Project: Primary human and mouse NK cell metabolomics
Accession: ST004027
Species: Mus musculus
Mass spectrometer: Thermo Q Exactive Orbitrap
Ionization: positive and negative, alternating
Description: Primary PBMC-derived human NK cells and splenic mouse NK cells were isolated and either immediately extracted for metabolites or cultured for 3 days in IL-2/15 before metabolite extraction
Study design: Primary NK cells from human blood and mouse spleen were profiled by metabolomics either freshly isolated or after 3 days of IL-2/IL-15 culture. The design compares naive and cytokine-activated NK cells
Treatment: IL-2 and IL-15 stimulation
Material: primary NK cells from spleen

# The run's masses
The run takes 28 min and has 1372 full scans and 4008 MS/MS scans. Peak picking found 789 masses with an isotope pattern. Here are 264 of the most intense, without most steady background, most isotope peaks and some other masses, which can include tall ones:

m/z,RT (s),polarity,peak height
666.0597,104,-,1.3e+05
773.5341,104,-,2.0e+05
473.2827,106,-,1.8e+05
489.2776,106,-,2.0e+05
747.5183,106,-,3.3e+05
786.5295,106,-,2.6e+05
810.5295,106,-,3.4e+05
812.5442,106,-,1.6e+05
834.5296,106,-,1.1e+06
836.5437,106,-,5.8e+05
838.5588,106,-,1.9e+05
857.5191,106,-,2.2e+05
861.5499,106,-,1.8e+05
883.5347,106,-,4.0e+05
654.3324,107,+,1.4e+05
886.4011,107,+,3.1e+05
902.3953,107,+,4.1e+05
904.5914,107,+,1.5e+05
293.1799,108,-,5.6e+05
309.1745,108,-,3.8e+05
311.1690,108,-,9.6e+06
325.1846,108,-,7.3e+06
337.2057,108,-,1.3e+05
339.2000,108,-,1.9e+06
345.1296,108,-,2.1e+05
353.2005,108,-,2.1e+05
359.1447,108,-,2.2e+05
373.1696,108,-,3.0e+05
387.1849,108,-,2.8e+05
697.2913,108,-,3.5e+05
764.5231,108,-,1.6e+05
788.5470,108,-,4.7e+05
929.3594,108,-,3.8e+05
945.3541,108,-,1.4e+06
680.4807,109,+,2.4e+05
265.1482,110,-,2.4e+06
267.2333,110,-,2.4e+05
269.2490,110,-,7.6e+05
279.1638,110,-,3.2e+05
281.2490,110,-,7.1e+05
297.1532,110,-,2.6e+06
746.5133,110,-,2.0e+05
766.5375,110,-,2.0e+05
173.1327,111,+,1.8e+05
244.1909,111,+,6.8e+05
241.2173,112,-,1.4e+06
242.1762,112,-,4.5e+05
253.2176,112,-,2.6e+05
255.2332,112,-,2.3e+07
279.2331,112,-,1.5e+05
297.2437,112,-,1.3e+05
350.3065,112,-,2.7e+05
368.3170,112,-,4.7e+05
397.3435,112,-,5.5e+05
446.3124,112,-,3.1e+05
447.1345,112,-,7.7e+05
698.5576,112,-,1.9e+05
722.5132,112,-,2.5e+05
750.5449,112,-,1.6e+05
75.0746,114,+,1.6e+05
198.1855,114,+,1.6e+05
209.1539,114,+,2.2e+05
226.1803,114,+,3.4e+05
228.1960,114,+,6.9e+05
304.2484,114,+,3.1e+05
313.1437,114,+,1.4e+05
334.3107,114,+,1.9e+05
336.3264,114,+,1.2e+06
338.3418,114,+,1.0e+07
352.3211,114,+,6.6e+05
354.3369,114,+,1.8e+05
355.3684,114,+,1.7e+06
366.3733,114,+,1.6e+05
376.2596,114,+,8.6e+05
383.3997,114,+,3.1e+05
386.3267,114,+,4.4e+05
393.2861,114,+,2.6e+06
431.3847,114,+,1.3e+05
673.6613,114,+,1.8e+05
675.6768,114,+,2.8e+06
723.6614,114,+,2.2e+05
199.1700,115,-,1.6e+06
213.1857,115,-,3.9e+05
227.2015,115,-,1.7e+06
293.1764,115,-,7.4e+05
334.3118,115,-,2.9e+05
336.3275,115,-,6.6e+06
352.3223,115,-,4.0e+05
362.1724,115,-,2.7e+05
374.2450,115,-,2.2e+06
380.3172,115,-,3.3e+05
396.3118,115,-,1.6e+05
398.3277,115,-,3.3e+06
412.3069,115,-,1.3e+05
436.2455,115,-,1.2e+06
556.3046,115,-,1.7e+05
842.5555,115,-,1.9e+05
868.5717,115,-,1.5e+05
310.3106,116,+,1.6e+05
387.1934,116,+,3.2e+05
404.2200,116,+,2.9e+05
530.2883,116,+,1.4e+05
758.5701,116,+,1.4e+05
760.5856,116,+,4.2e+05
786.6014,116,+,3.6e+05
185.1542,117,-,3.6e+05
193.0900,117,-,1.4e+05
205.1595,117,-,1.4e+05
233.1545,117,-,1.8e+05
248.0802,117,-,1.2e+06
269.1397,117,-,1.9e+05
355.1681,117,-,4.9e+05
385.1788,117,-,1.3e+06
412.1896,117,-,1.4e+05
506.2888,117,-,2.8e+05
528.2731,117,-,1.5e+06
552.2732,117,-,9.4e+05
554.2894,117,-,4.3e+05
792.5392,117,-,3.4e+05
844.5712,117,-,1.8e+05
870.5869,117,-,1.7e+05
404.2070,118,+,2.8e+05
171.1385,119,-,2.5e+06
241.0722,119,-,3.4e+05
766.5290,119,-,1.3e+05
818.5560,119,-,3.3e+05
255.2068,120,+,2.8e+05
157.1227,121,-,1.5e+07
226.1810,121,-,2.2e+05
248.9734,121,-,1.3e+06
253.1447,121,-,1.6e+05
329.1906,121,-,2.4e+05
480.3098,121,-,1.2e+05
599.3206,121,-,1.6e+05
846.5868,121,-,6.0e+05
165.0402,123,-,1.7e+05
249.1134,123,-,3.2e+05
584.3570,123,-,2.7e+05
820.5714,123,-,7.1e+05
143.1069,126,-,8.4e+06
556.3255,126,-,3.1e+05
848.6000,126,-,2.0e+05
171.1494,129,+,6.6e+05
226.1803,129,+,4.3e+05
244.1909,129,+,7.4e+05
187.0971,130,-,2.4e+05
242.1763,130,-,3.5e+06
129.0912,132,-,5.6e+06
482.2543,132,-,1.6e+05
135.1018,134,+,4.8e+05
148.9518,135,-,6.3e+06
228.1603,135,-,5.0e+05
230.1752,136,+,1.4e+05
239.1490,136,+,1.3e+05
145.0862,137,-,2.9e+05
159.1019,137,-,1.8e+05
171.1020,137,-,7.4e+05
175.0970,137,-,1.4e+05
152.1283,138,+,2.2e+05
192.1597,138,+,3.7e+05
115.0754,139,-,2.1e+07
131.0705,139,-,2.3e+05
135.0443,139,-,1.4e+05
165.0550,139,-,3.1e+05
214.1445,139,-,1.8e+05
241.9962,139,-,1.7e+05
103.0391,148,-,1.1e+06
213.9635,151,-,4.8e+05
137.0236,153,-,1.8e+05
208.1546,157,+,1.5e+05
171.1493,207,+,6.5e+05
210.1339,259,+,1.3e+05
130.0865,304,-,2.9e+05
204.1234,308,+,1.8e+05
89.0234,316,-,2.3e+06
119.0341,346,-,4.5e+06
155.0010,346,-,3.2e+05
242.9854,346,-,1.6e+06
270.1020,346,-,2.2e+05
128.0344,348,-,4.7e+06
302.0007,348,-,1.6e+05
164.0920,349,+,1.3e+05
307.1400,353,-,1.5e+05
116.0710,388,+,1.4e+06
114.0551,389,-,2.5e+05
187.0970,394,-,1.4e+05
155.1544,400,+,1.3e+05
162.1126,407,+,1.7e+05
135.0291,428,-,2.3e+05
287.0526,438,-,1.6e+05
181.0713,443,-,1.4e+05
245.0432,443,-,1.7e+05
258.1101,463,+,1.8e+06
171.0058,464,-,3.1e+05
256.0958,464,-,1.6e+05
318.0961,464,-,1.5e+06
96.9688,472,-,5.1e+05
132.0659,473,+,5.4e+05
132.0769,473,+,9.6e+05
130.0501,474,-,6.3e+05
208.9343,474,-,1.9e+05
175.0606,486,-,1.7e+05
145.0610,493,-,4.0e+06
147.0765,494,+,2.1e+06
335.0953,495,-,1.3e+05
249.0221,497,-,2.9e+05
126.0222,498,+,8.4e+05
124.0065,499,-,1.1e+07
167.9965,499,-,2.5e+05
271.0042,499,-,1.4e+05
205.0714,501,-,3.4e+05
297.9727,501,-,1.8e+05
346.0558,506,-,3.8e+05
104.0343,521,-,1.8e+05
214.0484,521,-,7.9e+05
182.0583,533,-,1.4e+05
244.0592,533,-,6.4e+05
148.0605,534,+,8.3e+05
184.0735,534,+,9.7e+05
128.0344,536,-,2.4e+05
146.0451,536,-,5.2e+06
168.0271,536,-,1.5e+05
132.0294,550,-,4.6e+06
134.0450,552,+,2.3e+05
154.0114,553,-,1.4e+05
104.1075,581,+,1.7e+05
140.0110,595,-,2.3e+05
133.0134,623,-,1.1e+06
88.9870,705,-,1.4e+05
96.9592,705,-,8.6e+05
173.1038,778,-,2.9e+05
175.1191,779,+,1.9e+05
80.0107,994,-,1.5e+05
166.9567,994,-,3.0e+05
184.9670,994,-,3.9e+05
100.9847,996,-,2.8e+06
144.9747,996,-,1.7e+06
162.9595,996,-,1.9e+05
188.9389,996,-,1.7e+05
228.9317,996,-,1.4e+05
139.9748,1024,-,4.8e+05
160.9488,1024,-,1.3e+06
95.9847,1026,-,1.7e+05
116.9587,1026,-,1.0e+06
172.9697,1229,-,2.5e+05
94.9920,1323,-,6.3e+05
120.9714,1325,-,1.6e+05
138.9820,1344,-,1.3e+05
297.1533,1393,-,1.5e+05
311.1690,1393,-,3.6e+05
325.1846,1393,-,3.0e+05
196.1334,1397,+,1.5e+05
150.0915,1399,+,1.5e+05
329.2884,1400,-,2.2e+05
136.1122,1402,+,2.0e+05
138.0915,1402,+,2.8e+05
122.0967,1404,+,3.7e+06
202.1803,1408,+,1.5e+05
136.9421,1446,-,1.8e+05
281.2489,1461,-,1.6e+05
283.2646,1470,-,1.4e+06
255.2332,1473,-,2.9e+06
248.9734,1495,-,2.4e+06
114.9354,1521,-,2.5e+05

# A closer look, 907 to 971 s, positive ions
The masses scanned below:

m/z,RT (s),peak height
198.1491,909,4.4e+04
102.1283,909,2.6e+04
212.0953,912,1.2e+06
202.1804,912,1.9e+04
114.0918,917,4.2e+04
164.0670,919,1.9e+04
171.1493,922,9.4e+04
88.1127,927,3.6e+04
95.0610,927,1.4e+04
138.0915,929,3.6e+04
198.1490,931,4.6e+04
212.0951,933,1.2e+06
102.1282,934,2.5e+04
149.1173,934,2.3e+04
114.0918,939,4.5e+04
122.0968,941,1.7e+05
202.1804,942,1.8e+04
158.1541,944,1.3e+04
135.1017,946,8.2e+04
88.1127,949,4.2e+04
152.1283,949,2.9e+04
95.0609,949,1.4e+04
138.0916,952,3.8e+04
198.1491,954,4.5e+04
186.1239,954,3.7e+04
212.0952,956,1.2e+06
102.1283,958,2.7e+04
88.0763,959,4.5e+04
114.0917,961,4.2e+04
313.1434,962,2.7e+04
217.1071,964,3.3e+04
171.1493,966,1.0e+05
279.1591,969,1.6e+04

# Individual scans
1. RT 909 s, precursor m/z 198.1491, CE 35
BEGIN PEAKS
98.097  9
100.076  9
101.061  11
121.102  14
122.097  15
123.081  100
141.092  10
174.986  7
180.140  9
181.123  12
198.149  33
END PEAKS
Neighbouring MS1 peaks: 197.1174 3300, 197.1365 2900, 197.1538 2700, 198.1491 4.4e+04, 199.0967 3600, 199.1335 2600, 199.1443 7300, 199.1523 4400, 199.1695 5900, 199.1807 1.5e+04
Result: The ion is C11H20NO2+.
Peaks: 98.097 C6H12N+ (C5H8O2 lost); 100.076 C5H10NO+ (C6H10O lost); 101.061 C5H9O2+ (C6H11N lost); 121.102 C9H13+ (C2H7NO2 lost); 122.097 C8H12N+ (C3H8O2 lost); 123.081 C8H11O+ (C3H9NO lost); 141.092 C8H13O2+ (C3H7N lost); 180.140 C11H18NO+ (H2O lost); 181.123 C11H17O2+ (NH3 lost); 198.149 precursor

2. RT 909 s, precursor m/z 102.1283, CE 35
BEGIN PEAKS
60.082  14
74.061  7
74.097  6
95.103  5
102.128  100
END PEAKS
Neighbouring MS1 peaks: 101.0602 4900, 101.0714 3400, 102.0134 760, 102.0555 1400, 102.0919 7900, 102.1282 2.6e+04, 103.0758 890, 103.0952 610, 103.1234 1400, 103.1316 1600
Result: The ion is C6H16N+.
Peaks: 60.082 C3H10N+ (C3H6 lost); 74.097 C4H12N+ (C2H4 lost); 102.128 precursor

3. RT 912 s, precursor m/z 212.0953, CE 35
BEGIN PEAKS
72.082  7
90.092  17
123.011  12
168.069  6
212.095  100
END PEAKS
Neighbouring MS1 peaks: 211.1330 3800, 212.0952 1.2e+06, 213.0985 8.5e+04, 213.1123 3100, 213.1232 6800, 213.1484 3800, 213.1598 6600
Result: The ion is C7H18NO4S+. Class: Organic sulfonic acids and derivatives.
Peaks: 72.082 C4H10N+ (C3H8O4S lost); 90.092 C4H12NO+ (C3H6O3S lost); 123.011 C3H7O3S+ (C4H11NO lost); 168.069 C5H14NO3S+ (C2H4O lost); 212.095 precursor

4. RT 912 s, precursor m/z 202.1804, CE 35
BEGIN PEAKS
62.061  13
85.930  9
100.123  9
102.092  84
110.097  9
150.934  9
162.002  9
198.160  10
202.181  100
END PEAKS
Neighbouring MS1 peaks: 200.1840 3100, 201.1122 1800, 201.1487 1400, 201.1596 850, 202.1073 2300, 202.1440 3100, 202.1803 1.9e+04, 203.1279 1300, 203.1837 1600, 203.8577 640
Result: C11H24NO2+; most likely C11H23NO2 as [M+H]+. No structure assigned.
Possible structures for C11H23NO2 [M+H]+ (probability): 4-Hydroxy-1-(2-hydroxyethyl)-2,2,6,6-tetramethylpiperidine, CC1(C)CC(O)CC(C)(C)N1CCO: 0.19; 1-(2-hydroxyethyl)-2,2,5,5-tetramethylpiperidin-4-ol, CC1(C)CN(CCO)C(C)(C)CC1O: 0.04; 1-(2-hydroxyethyl)-2,2,6,6-tetramethylpiperidin-3-ol, CC1(C)CCC(O)C(C)(C)N1CCO: 0.04; 2,2-diethyl-1-hydroxy-6,6-dimethylpiperidin-4-ol, CCC1(CC)CC(O)CC(C)(C)N1O: 0.04; 1-(2-hydroxyethyl)-2,2,5,6-tetramethylpiperidin-4-ol, CC1C(O)CC(C)(C)N(CCO)C1C: 0.04; other: 0.65
Peaks: 62.061 C2H8NO+ (C9H16O lost); 102.092 C5H12NO+ (C6H12O lost); 110.097 C7H12N+; 202.181 precursor

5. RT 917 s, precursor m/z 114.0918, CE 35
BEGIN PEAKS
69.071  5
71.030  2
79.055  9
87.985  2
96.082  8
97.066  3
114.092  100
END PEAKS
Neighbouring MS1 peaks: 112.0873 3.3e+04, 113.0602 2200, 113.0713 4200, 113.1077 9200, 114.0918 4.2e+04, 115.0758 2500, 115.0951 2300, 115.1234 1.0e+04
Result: The ion is C6H12NO+.
Peaks: 69.071 C5H9+ (CH3NO lost); 79.055 C6H7+ (H2O + NH3 lost); 96.082 C6H10N+ (H2O lost); 97.066 C6H9O+ (NH3 lost); 114.092 precursor

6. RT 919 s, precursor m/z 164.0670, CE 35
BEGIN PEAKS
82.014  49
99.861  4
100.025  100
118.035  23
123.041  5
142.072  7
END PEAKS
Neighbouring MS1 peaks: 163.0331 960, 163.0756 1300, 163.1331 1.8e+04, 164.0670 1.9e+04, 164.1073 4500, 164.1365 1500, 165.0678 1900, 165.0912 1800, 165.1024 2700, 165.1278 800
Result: Reads as magnesium adduct ion (MgC6H10N3O+).

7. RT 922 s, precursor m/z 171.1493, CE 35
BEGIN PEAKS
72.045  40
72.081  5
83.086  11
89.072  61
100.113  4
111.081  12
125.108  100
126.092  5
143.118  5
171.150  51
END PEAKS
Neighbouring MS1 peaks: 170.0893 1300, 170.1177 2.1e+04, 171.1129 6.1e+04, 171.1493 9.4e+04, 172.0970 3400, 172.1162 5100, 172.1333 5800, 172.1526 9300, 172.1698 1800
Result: C9H19N2O+; most likely C9H18N2O as [M+H]+. No structure assigned.
Peaks: 72.045 C3H6NO+ (C6H13N lost); 72.081 C4H10N+ (C5H9NO lost); 83.086 C6H11+ (C3H8N2O lost); 89.072 C3H9N2O+ (C6H10 lost); 100.113 C6H14N+ (C3H5NO lost); 111.081 C7H11O+ (C2H8N2 lost); 125.108 C7H13N2+ (C2H6O lost); 126.092 C7H12NO+ (C2H7N lost); 143.118 C7H15N2O+ (C2H4 lost); 171.150 precursor

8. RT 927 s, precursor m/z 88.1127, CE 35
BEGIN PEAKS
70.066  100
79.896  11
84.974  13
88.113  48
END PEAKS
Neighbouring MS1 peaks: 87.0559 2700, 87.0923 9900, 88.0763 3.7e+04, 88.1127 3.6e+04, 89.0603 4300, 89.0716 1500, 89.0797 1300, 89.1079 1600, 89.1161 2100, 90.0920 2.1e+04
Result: Ion formula probably C5H14N+. The spectrum may be mixed.

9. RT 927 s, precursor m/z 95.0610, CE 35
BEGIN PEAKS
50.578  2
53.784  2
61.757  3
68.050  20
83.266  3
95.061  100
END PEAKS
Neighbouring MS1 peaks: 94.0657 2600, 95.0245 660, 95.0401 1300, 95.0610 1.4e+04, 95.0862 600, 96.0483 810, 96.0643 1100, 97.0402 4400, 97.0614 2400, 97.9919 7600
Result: C5H7N2+; most likely C5H6N2 as [M+H]+. No structure assigned. A better scan would help confirm this.
Possible structures for C5H6N2 [M+H]+ (probability): 2-methylpyrazine, Cc1cnccn1: 0.15; 1-Vinylimidazole, C=Cn1ccnc1: 0.06; other: 0.79
Peaks: 68.050 C4H6N+ (HCN lost); 95.061 precursor

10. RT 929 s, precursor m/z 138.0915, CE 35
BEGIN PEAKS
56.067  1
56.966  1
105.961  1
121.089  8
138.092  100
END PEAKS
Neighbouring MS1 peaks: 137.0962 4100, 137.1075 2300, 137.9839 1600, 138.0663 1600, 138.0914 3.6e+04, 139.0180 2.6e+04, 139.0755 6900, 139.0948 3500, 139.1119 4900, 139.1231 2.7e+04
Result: The ion is C8H12NO+.

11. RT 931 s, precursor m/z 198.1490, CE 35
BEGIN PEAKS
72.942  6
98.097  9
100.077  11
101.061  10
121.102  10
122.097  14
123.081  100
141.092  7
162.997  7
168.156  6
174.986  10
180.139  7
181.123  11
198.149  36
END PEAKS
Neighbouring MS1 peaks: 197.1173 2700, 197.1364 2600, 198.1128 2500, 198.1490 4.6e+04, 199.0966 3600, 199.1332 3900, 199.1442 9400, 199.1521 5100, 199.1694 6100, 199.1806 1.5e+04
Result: The ion is C11H20NO2+.
Peaks: 98.097 C6H12N+ (C5H8O2 lost); 100.077 C5H10NO+ (C6H10O lost); 101.061 C5H9O2+ (C6H11N lost); 121.102 C9H13+ (C2H7NO2 lost); 122.097 C8H12N+ (C3H8O2 lost); 123.081 C8H11O+ (C3H9NO lost); 141.092 C8H13O2+ (C3H7N lost); 180.139 C11H18NO+ (H2O lost); 181.123 C11H17O2+ (NH3 lost); 198.149 precursor

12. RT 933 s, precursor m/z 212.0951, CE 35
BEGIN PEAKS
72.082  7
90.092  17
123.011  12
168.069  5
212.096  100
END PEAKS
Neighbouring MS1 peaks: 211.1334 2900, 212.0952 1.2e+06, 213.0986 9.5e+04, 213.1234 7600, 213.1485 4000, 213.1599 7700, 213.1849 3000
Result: The ion is C7H18NO4S+.
Peaks: 72.082 C4H10N+ (C3H8O4S lost); 90.092 C4H12NO+ (C3H6O3S lost); 123.011 C3H7O3S+ (C4H11NO lost); 168.069 C5H14NO3S+ (C2H4O lost); 212.096 precursor

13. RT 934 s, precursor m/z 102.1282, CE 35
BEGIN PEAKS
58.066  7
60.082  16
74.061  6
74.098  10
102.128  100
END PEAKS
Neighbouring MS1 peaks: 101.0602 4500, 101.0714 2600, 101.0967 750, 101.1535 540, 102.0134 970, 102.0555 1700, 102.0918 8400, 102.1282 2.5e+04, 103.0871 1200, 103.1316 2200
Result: The ion is C6H16N+.
Peaks: 58.066 C3H8N+ (C3H8 lost); 60.082 C3H10N+ (C3H6 lost); 74.098 C4H12N+ (C2H4 lost); 102.128 precursor

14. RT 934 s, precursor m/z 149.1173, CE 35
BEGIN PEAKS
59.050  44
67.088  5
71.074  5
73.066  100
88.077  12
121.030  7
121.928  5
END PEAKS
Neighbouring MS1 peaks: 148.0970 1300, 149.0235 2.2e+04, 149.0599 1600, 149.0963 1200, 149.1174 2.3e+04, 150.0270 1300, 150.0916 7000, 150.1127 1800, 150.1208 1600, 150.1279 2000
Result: C7H17O3+; most likely C7H16O3 as [M+H]+. No structure assigned.
Possible structures for C7H16O3 [M+H]+ (probability): 1-(1-methoxypropan-2-yloxy)propan-2-ol, COCC(C)OCC(C)O: 0.10; 2-(2-methoxypropoxy)propan-1-ol, COC(C)COC(C)CO: 0.03; other: 0.87
Peaks: 59.050 C3H7O+ (C4H10O2 lost); 73.066 C4H9O+ (C3H8O2 lost)

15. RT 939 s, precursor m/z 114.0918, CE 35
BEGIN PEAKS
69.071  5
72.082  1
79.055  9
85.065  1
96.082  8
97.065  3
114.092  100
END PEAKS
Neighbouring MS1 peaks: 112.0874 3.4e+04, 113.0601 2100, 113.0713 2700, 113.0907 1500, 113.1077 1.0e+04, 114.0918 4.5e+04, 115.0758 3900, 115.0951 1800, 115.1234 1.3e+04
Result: The ion is C6H12NO+.
Peaks: 69.071 C5H9+ (CH3NO lost); 72.082 C4H10N+ (C2H2O lost); 79.055 C6H7+ (H2O + NH3 lost); 85.065 C5H9O+ (CH3N lost); 96.082 C6H10N+ (H2O lost); 97.065 C6H9O+ (NH3 lost); 114.092 precursor

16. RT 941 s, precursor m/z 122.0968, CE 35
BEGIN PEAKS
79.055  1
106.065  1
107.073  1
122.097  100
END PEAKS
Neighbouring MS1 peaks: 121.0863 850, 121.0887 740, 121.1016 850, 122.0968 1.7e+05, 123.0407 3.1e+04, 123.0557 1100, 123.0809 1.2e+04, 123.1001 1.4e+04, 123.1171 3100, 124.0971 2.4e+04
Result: C8H12N+; most likely C8H11N as [M+H]+. No structure assigned.
Possible structures for C8H11N [M+H]+ (probability): 2,4,6-Trimethylpyridine, Cc1cc(C)nc(C)c1: 0.21; 2,3,6-trimethylpyridine, Cc1ccc(C)c(C)n1: 0.04; other: 0.75
Peaks: 79.055 C6H7+ (C2H5N lost); 106.065 C7H8N+ (CH4 lost); 122.097 precursor

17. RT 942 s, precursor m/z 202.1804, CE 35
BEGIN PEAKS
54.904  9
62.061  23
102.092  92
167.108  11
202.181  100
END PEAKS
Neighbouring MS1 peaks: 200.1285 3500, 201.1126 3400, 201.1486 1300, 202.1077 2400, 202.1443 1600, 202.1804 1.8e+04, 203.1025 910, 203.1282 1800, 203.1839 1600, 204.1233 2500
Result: Likely 4-Hydroxy-1-(2-hydroxyethyl)-2,2,6,6-tetramethylpiperidine, CC1(C)CC(O)CC(C)(C)N1CCO (C11H23NO2, [M+H]+).
Possible structures for C11H23NO2 [M+H]+ (probability): 4-Hydroxy-1-(2-hydroxyethyl)-2,2,6,6-tetramethylpiperidine, CC1(C)CC(O)CC(C)(C)N1CCO: 0.81; other: 0.19
Peaks: 62.061 C2H8NO+ (C9H16O lost); 102.092 C5H12NO+ (C6H12O lost); 202.181 precursor

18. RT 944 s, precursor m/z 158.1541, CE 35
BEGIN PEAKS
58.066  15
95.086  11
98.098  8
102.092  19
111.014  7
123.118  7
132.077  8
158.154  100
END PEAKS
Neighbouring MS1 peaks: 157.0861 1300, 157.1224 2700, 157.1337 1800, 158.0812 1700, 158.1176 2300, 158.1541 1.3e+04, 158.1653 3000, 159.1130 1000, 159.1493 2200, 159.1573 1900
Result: The ion is C9H20NO+.
Possible structures for C9H19NO [M+H]+ (probability): 2,2,6,6-Tetramethyl-4-piperidinol, CC1(C)CC(O)CC(C)(C)N1: 0.12; other: 0.88
Peaks: 58.066 C3H8N+ (C6H12O lost); 95.086 C7H11+; 98.098 C6H12N+ (C3H8O lost); 102.092 C5H12NO+ (C4H8 lost); 123.118 C9H15+ (H2O + NH3 lost); 158.154 precursor

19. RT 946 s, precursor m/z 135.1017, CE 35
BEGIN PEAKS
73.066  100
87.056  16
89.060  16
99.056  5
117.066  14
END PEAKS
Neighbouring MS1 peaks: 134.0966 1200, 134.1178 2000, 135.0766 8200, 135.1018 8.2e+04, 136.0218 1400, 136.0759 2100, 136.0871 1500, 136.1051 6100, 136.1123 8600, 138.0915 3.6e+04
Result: [M+H]+ of C6H14O3; a weak lead is 2-(2-Ethoxyethoxy)ethanol, CCOCCOCCO or something close to it. Class: Organooxygen compounds.
Possible structures for C6H14O3 [M+H]+ (probability): 2-(2-Ethoxyethoxy)ethanol, CCOCCOCCO: 0.46; other: 0.54
Peaks: 73.066 C4H9O+ (C2H6O2 lost); 89.060 C4H9O2+ (C2H6O lost)

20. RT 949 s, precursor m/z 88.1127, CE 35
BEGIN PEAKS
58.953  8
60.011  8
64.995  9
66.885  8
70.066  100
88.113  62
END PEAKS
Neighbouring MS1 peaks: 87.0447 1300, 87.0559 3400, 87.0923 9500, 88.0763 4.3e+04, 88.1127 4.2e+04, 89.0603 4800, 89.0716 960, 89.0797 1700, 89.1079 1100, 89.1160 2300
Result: Ion formula probably C5H14N+. The spectrum may be mixed.

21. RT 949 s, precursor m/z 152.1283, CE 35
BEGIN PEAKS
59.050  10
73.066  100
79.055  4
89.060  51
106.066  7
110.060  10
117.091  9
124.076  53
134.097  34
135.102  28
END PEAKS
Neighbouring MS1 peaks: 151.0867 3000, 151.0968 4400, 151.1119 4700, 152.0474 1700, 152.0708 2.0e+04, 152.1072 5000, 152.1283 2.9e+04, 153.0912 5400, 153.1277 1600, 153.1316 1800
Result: [M+NH4]+ of C6H14O3; a weak lead is 2-(2-Ethoxyethoxy)ethanol, CCOCCOCCO or something close to it.
Possible structures for C6H14O3 [M+NH4]+ (probability): 2-(2-Ethoxyethoxy)ethanol, CCOCCOCCO: 0.49; other: 0.51
Peaks: 59.050 C3H7O+; 73.066 C4H9O+; 89.060 C4H9O2+; 117.091 C6H13O2+ (H2O + NH3 lost); 135.102 C6H15O3+ (NH3 lost)

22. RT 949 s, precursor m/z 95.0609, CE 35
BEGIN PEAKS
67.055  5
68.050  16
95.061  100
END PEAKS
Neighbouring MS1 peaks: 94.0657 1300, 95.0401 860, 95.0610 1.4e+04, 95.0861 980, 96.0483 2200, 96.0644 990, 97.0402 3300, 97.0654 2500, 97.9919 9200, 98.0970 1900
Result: C5H7N2+; most likely C5H6N2 as [M+H]+. No structure assigned.
Possible structures for C5H6N2 [M+H]+ (probability): 2-methylpyrazine, Cc1cnccn1: 0.09; 1-Vinylimidazole, C=Cn1ccnc1: 0.07; other: 0.84
Peaks: 68.050 C4H6N+ (HCN lost); 95.061 precursor

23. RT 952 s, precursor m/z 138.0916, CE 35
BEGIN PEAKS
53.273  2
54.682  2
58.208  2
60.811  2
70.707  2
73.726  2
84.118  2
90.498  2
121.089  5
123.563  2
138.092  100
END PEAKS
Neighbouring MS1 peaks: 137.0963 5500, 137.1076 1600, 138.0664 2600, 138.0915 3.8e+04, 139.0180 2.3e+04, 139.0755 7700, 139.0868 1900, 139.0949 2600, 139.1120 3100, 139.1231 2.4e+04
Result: The ion is C8H12NO+. A better scan would help confirm this.

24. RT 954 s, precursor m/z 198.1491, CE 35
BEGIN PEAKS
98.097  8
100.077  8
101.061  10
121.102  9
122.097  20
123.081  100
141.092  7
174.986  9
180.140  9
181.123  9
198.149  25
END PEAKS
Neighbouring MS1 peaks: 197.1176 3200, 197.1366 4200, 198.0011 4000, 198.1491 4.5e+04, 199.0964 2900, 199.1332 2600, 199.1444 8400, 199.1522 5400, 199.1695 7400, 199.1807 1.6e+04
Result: The ion is C11H20NO2+.
Peaks: 98.097 C6H12N+ (C5H8O2 lost); 100.077 C5H10NO+ (C6H10O lost); 101.061 C5H9O2+ (C6H11N lost); 121.102 C9H13+ (C2H7NO2 lost); 122.097 C8H12N+ (C3H8O2 lost); 123.081 C8H11O+ (C3H9NO lost); 141.092 C8H13O2+ (C3H7N lost); 180.140 C11H18NO+ (H2O lost); 181.123 C11H17O2+ (NH3 lost); 198.149 precursor

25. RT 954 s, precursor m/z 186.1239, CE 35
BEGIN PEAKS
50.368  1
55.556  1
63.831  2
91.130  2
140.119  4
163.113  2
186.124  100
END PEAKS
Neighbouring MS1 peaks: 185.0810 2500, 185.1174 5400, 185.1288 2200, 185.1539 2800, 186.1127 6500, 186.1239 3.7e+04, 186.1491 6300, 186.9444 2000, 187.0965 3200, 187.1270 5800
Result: Ion formula probably C8H16N3O2+.

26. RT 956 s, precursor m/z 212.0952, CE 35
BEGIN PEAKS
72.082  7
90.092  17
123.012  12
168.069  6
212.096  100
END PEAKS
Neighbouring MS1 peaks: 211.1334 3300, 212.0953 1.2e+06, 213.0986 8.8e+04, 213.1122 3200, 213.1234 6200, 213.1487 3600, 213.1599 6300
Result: The ion is C7H18NO4S+.
Peaks: 72.082 C4H10N+ (C3H8O4S lost); 90.092 C4H12NO+ (C3H6O3S lost); 123.012 C3H7O3S+ (C4H11NO lost); 168.069 C5H14NO3S+ (C2H4O lost); 212.096 precursor

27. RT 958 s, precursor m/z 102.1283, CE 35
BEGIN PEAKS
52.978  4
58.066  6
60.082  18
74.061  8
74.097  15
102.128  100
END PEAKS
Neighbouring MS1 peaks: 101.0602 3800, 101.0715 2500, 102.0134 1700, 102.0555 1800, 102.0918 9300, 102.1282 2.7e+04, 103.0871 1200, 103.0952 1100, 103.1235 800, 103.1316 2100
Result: The ion is C6H16N+. Class: Organonitrogen compounds.
Peaks: 58.066 C3H8N+ (C3H8 lost); 60.082 C3H10N+ (C3H6 lost); 74.097 C4H12N+ (C2H4 lost); 102.128 precursor

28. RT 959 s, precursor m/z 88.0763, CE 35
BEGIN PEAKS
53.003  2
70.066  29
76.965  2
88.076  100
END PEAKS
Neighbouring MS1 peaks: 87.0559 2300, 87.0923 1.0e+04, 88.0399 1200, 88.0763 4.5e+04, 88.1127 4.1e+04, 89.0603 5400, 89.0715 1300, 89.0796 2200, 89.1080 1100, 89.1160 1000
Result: C4H10NO+; most likely C4H9NO as [M+H]+. No structure assigned.
Possible structures for C4H9NO [M+H]+ (probability): 2-(1-Aziridinyl)ethanol, OCCN1CC1: 0.28; (1-methylaziridin-2-yl)methanol, CN1CC1CO: 0.06; 1-(methylamino)prop-2-en-1-ol, C=CC(O)NC: 0.06; other: 0.60
Peaks: 70.066 C4H8N+ (H2O lost); 88.076 precursor

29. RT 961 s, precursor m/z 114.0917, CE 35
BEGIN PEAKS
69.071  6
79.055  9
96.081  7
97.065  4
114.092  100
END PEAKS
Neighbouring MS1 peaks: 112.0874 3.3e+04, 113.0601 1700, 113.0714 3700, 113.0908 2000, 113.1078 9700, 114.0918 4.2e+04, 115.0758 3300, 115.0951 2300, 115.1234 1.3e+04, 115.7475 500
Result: C6H12NO+; most likely C6H11NO as [M+H]+. No structure assigned.
Possible structures for C6H11NO [M+H]+ (probability): Caprolactam, OC1=NCCCCC1: 0.36; other: 0.64
Peaks: 69.071 C5H9+ (CH3NO lost); 79.055 C6H7+ (H2O + NH3 lost); 96.081 C6H10N+ (H2O lost); 97.065 C6H9O+ (NH3 lost); 114.092 precursor

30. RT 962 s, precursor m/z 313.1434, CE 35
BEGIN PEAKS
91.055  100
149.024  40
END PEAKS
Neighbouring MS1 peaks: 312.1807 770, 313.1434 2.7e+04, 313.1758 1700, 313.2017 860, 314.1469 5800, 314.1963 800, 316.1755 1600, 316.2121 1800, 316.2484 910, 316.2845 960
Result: [M+H]+ of C19H20O4; probably Benzyl butyl phthalate, CCCCOC(=O)c1ccccc1C(=O)OCc1ccccc1 or a near isomer. Class: Benzene and substituted derivatives.
Peaks: 91.055 C7H7+; 149.024 C8H5O3+ (C11H16O lost)

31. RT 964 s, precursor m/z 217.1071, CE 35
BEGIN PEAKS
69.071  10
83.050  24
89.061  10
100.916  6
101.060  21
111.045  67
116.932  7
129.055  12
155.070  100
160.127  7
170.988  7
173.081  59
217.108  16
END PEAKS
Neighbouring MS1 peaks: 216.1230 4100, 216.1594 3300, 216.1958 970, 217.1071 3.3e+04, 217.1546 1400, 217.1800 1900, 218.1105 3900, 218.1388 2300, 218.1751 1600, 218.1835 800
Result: [M+H]+ of C10H16O5; a weak lead is Lactone G (AA-DEG), O=C1CCCCC(=O)OCCOCCO1 or something close to it.
Possible structures for C10H16O5 [M+H]+ (probability): Lactone G (AA-DEG), O=C1CCCCC(=O)OCCOCCO1: 0.30; other: 0.70
Peaks: 69.071 C5H9+ (C5H8O5 lost); 83.050 C5H7O+ (C5H10O4 lost); 89.061 C4H9O2+ (C6H8O3 lost); 101.060 C5H9O2+ (C5H8O3 lost); 111.045 C6H7O2+ (C4H10O3 lost); 129.055 C6H9O3+ (C4H8O2 lost); 155.070 C8H11O3+ (C2H6O2 lost); 173.081 C8H13O4+ (C2H4O lost); 217.108 precursor

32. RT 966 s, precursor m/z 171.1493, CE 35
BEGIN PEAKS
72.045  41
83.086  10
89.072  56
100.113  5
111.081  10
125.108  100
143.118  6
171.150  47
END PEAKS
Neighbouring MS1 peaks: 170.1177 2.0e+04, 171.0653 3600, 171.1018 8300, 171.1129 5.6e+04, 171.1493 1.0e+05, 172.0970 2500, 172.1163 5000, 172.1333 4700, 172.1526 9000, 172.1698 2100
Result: C9H19N2O+; most likely C9H18N2O as [M+H]+. No structure assigned.
Peaks: 72.045 C3H6NO+ (C6H13N lost); 83.086 C6H11+ (C3H8N2O lost); 89.072 C3H9N2O+ (C6H10 lost); 100.113 C6H14N+ (C3H5NO lost); 111.081 C7H11O+ (C2H8N2 lost); 125.108 C7H13N2+ (C2H6O lost); 143.118 C7H15N2O+ (C2H4 lost); 171.150 precursor

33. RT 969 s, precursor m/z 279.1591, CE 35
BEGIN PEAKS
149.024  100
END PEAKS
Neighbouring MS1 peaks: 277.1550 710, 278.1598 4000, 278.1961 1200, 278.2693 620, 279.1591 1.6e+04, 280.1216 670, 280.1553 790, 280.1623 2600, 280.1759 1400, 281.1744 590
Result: [M+H]+ of C16H22O4; a weak lead is Dibutyl phthalate, CCCCOC(=O)c1ccccc1C(=O)OCCCC or something close to it. Class: Benzene and substituted derivatives.
Possible structures for C16H22O4 [M+H]+ (probability): Dibutyl phthalate, CCCCOC(=O)c1ccccc1C(=O)OCCCC: 0.41; Diisobutyl phthalate, CC(C)COC(=O)c1ccccc1C(=O)OCC(C)C: 0.11; MEHP, CCCCC(CC)COC(=O)c1ccccc1C(=O)O: 0.06; other: 0.42
Peaks: 149.024 C8H5O3+ (C8H18O lost)

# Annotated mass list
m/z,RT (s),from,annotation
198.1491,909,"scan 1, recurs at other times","C11H20NO2+ (perhaps background, or a peak's tail)"
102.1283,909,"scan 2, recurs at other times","C6H16N+ (perhaps background, or a peak's tail)"
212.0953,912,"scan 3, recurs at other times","C7H18NO4S+ (perhaps background, or a peak's tail)"
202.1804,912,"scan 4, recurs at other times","probably C11H23NO2 [M+H]+ (perhaps background, or a peak's tail)"
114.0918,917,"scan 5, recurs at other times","C6H12NO+ (perhaps background, or a peak's tail)"
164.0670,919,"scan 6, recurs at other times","probably a magnesium adduct ion (perhaps background, or a peak's tail)"
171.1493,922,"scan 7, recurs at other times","probably C9H18N2O [M+H]+ (perhaps background, or a peak's tail)"
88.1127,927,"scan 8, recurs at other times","tentatively C5H14N+ (the spectrum may be mixed) (perhaps background, or a peak's tail)"
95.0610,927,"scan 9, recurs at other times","probably C5H6N2 [M+H]+ (perhaps background, or a peak's tail)"
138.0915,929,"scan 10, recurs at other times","C8H12NO+ (perhaps background, or a peak's tail)"
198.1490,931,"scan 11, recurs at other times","C11H20NO2+ (perhaps background, or a peak's tail)"
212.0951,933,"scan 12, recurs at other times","C7H18NO4S+ (perhaps background, or a peak's tail)"
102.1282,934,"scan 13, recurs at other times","C6H16N+ (perhaps background, or a peak's tail)"
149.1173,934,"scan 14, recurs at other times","probably C7H16O3 [M+H]+ (perhaps background, or a peak's tail)"
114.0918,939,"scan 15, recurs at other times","C6H12NO+ (perhaps background, or a peak's tail)"
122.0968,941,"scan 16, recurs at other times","probably C8H11N [M+H]+ (perhaps background, or a peak's tail)"
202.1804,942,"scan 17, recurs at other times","likely 4-Hydroxy-1-(2-hydroxyethyl)-2,2,6,6-tetramethylpiperidine, C11H23NO2 [M+H]+, usually a lab contaminant (perhaps background, or a peak's tail)"
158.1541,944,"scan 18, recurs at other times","C9H20NO+ (perhaps background, or a peak's tail)"
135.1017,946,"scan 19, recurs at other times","tentatively 2-(2-Ethoxyethoxy)ethanol or an isomer, C6H14O3 [M+H]+, usually a lab contaminant (perhaps background, or a peak's tail)"
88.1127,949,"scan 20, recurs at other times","tentatively C5H14N+ (the spectrum may be mixed) (perhaps background, or a peak's tail)"
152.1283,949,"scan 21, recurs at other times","tentatively 2-(2-Ethoxyethoxy)ethanol or an isomer, C6H14O3 [M+NH4]+, usually a lab contaminant (perhaps background, or a peak's tail)"
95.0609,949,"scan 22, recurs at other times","probably C5H6N2 [M+H]+ (perhaps background, or a peak's tail)"
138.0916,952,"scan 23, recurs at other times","probably C8H12NO+ (perhaps background, or a peak's tail)"
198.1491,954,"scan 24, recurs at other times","C11H20NO2+ (perhaps background, or a peak's tail)"
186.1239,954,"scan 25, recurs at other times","tentatively C8H16N3O2+ (perhaps background, or a peak's tail)"
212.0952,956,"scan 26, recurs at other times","C7H18NO4S+ (perhaps background, or a peak's tail)"
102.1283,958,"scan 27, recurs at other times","C6H16N+ (perhaps background, or a peak's tail)"
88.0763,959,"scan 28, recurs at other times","probably C4H9NO [M+H]+ (perhaps background, or a peak's tail)"
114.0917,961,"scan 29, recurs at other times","probably C6H11NO [M+H]+ (perhaps background, or a peak's tail)"
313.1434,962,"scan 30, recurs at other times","likely Benzyl butyl phthalate or an isomer, C19H20O4 [M+H]+, usually a lab contaminant (perhaps background, or a peak's tail)"
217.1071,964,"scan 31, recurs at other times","tentatively Lactone G (AA-DEG) or an isomer, C10H16O5 [M+H]+, usually a lab contaminant (perhaps background, or a peak's tail)"
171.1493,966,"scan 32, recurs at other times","probably C9H18N2O [M+H]+ (perhaps background, or a peak's tail)"
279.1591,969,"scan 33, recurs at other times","tentatively Dibutyl phthalate or an isomer, C16H22O4 [M+H]+, usually a lab contaminant (perhaps background, or a peak's tail)"